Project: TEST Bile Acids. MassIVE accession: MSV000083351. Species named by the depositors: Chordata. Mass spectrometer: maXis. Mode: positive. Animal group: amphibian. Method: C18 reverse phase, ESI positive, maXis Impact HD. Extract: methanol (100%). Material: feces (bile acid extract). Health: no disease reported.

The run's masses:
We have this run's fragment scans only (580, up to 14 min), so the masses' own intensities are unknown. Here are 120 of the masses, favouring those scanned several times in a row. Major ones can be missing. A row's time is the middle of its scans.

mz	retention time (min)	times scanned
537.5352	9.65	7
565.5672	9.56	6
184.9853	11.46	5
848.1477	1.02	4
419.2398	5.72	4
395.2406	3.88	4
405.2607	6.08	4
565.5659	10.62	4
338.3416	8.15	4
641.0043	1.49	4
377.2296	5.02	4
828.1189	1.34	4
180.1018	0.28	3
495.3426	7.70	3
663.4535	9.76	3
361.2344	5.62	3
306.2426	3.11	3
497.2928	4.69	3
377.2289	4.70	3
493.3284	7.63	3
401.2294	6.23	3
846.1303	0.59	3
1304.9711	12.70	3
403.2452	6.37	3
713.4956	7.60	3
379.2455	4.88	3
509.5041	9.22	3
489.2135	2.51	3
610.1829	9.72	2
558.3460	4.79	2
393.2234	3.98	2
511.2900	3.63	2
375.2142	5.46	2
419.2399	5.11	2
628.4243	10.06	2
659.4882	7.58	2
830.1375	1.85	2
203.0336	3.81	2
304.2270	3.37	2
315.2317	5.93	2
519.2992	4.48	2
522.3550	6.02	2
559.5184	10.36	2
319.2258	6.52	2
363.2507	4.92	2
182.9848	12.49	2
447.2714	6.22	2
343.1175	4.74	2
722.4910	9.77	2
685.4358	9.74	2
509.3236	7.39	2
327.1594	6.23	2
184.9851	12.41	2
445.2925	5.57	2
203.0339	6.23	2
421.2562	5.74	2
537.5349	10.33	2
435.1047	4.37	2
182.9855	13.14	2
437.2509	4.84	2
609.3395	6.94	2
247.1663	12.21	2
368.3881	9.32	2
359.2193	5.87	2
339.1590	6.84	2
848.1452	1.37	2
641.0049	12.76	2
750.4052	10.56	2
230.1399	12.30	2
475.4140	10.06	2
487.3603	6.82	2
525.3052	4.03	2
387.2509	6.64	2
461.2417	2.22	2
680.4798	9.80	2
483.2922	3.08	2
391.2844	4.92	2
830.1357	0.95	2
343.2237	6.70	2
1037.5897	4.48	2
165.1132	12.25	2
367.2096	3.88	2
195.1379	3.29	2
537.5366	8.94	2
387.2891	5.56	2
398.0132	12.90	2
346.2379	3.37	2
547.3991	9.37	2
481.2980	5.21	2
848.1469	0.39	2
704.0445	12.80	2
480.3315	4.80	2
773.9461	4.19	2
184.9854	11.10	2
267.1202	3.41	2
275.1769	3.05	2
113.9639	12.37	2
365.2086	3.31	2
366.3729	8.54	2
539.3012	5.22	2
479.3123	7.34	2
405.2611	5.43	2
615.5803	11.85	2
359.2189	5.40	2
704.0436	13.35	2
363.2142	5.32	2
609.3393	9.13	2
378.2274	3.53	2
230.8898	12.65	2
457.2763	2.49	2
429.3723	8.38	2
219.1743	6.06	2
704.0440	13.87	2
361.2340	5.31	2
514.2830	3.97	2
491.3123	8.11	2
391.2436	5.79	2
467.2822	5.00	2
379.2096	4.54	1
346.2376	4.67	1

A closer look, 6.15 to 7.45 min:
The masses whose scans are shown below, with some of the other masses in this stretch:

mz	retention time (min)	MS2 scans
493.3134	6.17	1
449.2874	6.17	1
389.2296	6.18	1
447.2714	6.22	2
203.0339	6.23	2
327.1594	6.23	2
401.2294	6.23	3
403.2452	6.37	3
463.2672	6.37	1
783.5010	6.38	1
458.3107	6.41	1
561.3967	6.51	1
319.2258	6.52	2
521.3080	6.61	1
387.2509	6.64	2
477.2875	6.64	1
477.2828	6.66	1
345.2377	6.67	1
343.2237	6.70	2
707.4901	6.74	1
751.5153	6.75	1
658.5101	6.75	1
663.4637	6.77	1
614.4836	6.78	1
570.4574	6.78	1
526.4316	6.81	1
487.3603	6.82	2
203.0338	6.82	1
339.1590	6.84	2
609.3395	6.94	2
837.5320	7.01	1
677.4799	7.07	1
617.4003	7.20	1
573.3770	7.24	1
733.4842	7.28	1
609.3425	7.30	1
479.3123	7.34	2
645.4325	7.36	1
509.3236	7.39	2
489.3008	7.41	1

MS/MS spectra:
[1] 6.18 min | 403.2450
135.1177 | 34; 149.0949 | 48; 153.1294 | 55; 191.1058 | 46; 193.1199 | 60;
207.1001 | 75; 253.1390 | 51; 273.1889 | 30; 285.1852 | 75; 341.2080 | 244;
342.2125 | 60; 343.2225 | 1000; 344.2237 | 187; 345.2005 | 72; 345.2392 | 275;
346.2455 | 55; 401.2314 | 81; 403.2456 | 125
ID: C22H36NaO5+; most likely C22H36O5 as [M+Na]+. No structure assigned.

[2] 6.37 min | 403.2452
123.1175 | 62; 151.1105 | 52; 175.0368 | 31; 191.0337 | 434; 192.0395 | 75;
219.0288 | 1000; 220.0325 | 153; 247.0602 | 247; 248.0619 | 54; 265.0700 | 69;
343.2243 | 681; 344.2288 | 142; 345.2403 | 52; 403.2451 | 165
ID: Ion formula probably C22H36NaO5+.

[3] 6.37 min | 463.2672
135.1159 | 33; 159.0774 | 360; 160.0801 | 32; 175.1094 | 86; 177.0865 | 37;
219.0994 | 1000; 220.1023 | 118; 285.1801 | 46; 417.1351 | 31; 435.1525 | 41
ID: Ion formula probably C24H40NaO7+. This ion alone may not settle the call.
Annotated peaks:
159.0774 C9H12NaO+
175.1094 C10H16NaO+
219.0994 C11H16NaO3+

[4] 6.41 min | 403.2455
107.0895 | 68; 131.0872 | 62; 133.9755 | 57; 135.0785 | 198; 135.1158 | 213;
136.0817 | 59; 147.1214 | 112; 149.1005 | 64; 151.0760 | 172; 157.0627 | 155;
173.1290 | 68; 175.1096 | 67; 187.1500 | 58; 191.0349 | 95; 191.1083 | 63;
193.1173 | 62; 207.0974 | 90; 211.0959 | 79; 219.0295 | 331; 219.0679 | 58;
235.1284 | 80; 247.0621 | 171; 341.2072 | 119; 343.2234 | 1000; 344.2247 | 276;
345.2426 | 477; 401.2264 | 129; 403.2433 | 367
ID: Composition C22H36NaO5+; not identified further.
Annotated peaks:
135.0785 C7H12NaO+
135.1158 C10H15+
151.0760 C9H11O2+
157.0627 C9H10NaO+
175.1096 C10H16NaO+
211.0959 C11H15O4+
343.2234 C20H32NaO3+ loss of C2H4O2
345.2426 C22H33O3+
403.2433 C22H36NaO5+ precursor

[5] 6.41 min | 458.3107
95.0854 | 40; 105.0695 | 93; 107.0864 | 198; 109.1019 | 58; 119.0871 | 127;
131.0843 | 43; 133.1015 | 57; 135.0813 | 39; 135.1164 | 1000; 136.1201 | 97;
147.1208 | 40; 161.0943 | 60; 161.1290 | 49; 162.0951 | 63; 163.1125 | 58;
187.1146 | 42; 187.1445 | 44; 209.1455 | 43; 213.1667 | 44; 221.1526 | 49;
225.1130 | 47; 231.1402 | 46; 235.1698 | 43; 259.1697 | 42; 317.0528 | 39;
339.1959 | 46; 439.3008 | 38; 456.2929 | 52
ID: Composition C24H44NO7+; not identified further.
Annotated peaks:
105.0695 C8H9+
107.0864 C8H11+
109.1019 C8H13+
133.1015 C10H13+
135.1164 C10H15+
163.1125 C11H15O+
221.1526 C14H21O2+
235.1698 C15H23O2+

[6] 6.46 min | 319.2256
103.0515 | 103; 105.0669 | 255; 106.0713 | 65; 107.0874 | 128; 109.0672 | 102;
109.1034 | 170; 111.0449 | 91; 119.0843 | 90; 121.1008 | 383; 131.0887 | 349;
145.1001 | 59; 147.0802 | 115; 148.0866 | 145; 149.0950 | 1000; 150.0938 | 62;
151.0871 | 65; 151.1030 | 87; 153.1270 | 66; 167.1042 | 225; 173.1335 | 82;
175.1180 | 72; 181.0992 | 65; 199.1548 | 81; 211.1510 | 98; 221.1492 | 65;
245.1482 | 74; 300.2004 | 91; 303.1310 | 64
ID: Ion formula probably C20H31O3+.
Annotated peaks:
111.0449 C6H7O2+
121.1008 C9H13+
145.1001 C11H13+
147.0802 C10H11O+
149.0950 C10H13O+
153.1270 C10H17O+

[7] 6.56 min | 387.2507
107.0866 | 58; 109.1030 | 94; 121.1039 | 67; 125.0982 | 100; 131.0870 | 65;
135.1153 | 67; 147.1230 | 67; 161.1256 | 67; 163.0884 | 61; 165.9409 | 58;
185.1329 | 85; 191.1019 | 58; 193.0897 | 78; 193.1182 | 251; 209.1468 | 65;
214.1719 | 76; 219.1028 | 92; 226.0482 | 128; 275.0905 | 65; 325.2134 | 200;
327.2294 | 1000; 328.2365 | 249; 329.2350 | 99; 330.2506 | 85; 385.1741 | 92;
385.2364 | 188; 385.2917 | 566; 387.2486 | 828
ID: C22H36NaO4+; most likely C22H36O4 as [M+Na]+. No structure assigned.
Annotated peaks:
185.1329 C14H17+
325.2134 C20H30NaO2+ loss of C2H6O2
327.2294 C20H32NaO2+ loss of C2H4O2
328.2365 C20H33NaO2+•
387.2486 C22H36NaO4+ precursor

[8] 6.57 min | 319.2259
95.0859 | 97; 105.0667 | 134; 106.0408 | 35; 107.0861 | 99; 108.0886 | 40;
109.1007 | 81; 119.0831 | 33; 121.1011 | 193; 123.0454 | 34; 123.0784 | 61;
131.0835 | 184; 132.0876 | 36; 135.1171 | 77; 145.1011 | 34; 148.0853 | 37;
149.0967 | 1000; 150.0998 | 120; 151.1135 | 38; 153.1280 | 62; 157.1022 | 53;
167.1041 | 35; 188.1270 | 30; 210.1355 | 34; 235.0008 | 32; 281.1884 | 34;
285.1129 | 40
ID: Ion formula probably C20H31O3+.
Annotated peaks:
95.0859 C7H11+
107.0861 C8H11+
109.1007 C8H13+
121.1011 C9H13+
135.1171 C10H15+
149.0967 C10H13O+
153.1280 C10H17O+

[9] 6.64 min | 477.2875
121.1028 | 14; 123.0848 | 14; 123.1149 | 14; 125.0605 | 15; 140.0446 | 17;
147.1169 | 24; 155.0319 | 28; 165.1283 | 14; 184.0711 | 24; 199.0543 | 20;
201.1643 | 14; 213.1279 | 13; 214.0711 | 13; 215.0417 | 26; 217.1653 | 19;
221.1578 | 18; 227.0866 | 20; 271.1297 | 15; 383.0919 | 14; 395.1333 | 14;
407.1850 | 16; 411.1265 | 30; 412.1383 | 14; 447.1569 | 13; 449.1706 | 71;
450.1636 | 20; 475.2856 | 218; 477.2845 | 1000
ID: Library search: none. No confident formula. Low-mass fragments fit 147.1169 C11H15+.

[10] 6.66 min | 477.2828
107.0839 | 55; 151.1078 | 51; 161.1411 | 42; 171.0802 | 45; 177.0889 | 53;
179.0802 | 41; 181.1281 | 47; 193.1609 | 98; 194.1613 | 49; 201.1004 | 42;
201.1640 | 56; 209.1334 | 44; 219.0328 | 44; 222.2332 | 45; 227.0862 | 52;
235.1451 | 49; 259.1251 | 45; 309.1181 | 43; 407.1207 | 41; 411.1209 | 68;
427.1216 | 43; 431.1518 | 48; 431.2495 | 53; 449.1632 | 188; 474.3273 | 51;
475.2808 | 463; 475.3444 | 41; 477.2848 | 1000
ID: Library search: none. No confident formula. Low-mass fragments fit 151.1078 C5H15N2O3+.

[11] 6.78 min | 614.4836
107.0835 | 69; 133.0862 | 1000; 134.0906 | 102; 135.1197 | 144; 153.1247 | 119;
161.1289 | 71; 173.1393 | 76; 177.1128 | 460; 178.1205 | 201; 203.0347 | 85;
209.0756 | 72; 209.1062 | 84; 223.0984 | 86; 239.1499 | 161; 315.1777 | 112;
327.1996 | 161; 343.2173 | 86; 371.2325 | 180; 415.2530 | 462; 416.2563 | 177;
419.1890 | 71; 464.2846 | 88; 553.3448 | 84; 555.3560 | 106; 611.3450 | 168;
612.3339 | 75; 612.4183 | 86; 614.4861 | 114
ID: Ion formula probably C31H68NO10+.
Possible structures for C31H64O10 [M+NH4]+ (probability):
CCCCCCCCCCCCCOCCOCCOCCOCCOCCOCCOCCOCCOCCO, p=0.15
something else, p=0.85
Annotated peaks:
133.0862 C6H13O3+
177.1128 C8H17O4+
415.2530 C18H39O10+
614.4861 C31H68NO10+ precursor

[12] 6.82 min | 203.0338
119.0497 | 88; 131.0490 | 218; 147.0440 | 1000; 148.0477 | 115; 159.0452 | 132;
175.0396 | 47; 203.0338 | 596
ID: Composition C11H7O4+; not identified further.
Annotated peaks:
119.0497 C8H7O+ loss of C3O3
131.0490 C9H7O+ loss of C2O3
147.0440 C9H7O2+ loss of C2O2
175.0396 C10H7O3+ loss of CO
203.0338 C11H7O4+ precursor

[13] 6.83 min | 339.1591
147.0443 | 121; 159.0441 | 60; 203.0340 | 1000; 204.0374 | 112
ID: Composition C21H23O4+; not identified further.
Annotated peaks:
147.0443 C9H7O2+
159.0441 C10H7O2+
203.0340 C11H7O4+

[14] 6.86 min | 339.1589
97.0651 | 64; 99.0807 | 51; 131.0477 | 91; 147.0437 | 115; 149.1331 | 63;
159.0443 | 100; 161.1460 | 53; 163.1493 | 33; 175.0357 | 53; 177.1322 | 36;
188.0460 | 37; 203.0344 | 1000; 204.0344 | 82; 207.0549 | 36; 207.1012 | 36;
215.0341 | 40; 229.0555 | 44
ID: Likely Bergamottin, CC(C)=CCCC(C)=CCOc1c2ccoc2cc2oc(=O)ccc12 (C21H22O4, [M+H]+).
Possible structures for C21H22O4 [M+H]+ (probability):
Bergamottin, CC(C)=CCCC(C)=CCOc1c2ccoc2cc2oc(=O)ccc12, p=0.70
something else, p=0.30
Annotated peaks:
97.0651 C6H9O+
99.0807 C6H11O+
147.0437 C9H7O2+
149.1331 C11H17+
159.0443 C10H7O2+
203.0344 C11H7O4+

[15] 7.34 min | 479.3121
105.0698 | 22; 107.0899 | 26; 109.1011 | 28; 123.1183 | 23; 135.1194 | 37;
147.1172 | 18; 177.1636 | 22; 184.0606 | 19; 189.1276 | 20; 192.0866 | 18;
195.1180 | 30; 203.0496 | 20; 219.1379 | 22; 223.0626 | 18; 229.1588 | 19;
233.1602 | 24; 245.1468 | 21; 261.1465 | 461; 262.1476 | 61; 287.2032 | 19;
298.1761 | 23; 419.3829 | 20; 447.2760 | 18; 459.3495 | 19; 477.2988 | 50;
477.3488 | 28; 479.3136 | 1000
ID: Ion formula probably C29H44NaO4+.
Possible structures for C29H44O4 [M+Na]+ (probability):
Callystatin A, CCC(C=CC1CC=CC(=O)O1)=CC(C)CC=CC(C)=CC(C)C(=O)C(C)C(O)C(C)CC, p=0.27
something else, p=0.73
Annotated peaks:
105.0698 C8H9+
109.1011 C8H13+
177.1636 C13H21+
189.1276 C13H17O+
219.1379 C14H19O2+
229.1588 C16H21O+
261.1465 C14H22NaO3+
479.3136 C29H44NaO4+ precursor

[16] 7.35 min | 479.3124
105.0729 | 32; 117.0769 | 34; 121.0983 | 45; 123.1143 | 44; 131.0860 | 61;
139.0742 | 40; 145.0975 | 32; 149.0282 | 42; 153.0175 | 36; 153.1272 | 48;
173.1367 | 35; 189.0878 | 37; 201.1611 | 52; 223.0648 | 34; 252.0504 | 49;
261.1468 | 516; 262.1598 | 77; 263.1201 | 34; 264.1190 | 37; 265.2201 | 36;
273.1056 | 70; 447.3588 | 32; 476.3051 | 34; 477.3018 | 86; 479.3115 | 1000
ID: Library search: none. No confident formula. Low-mass fragments fit 153.1272 C10H17O+, 145.0975 C6H13N2O2+.

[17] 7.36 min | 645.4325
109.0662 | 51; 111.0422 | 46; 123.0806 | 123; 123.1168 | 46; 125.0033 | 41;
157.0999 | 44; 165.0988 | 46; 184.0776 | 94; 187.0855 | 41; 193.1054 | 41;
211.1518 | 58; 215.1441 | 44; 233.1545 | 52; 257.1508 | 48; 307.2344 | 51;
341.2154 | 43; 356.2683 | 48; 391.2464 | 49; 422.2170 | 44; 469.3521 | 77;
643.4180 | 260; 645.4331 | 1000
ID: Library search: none. No confident formula. Low-mass fragments fit 123.1168 C9H15+, 123.0806 C8H11O+.

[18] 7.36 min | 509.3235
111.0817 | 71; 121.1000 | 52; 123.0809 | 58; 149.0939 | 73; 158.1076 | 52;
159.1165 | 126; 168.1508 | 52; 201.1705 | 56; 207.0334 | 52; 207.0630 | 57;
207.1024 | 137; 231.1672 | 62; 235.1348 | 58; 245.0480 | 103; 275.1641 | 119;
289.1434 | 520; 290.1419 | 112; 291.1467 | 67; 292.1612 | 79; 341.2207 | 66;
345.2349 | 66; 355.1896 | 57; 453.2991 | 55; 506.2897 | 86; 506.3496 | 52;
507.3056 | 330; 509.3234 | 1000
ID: Ion formula probably C30H46NaO5+.

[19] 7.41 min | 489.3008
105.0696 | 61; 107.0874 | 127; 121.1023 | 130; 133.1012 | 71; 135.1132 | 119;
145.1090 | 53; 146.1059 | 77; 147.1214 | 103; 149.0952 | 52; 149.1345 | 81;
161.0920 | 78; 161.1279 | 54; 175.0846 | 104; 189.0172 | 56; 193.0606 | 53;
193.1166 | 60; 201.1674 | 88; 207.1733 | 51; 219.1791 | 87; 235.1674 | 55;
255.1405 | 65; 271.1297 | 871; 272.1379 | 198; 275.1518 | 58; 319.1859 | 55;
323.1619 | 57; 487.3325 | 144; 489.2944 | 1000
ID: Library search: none. No confident formula. Low-mass fragments fit 161.1279 C7H17N2O2+, 161.0920 C6H13N2O3+, 135.1132 C5H15N2O2+, 133.1012 C10H13+, 105.0696 C8H9+.

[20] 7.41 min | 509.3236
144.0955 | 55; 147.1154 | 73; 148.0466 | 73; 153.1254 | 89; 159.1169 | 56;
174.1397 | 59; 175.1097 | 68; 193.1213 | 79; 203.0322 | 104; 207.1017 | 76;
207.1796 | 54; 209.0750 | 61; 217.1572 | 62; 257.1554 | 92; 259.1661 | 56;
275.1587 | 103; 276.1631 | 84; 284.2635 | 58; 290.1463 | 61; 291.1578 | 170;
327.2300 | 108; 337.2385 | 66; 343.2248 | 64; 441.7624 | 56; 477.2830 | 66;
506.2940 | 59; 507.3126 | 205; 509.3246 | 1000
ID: Ion formula probably C30H46NaO5+.

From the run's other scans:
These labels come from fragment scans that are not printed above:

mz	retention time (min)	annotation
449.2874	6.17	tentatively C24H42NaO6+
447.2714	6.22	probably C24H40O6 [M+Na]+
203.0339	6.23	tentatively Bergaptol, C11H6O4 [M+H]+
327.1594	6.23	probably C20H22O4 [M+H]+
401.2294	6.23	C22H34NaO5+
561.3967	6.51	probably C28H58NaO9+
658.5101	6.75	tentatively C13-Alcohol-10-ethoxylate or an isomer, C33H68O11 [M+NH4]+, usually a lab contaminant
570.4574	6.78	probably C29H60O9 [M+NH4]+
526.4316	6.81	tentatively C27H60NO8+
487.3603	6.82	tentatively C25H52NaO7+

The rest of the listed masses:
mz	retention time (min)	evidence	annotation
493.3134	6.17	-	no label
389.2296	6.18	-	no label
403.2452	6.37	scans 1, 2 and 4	probably C22H36O5 [M+Na]+
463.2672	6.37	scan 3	tentatively C24H40NaO7+
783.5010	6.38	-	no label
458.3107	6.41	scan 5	C24H44NO7+
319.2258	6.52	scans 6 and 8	tentatively C20H31O3+
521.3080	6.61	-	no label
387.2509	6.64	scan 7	probably C22H36O4 [M+Na]+
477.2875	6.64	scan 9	no label
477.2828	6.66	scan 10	no label
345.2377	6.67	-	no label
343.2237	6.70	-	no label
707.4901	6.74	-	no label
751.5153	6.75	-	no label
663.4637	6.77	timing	probably [M+Na]+ of the molecule that gives 658.5101 (tentatively C13-Alcohol-10-ethoxylate or an isomer), usually a lab contaminant
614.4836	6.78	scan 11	tentatively C31H68NO10+
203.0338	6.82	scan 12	C11H7O4+
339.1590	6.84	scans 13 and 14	likely Bergamottin, C21H22O4 [M+H]+
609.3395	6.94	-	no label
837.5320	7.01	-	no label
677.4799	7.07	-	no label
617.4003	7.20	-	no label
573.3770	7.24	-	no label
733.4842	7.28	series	likely an ethoxylated polymer, in a series with steps of C2H4O
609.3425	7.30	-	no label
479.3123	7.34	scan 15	tentatively C29H44NaO4+
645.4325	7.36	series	likely an ethoxylated polymer, in a series with steps of C2H4O
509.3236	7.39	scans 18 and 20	tentatively C30H46NaO5+
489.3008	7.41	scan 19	no label

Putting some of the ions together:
- At 6.75 min, 2 masses probably come from one molecule, tentatively C13-Alcohol-10-ethoxylate or an isomer (C33H68O11), usually a lab contaminant: 658.5101 [M+NH4]+ and 663.4637 [M+Na]+.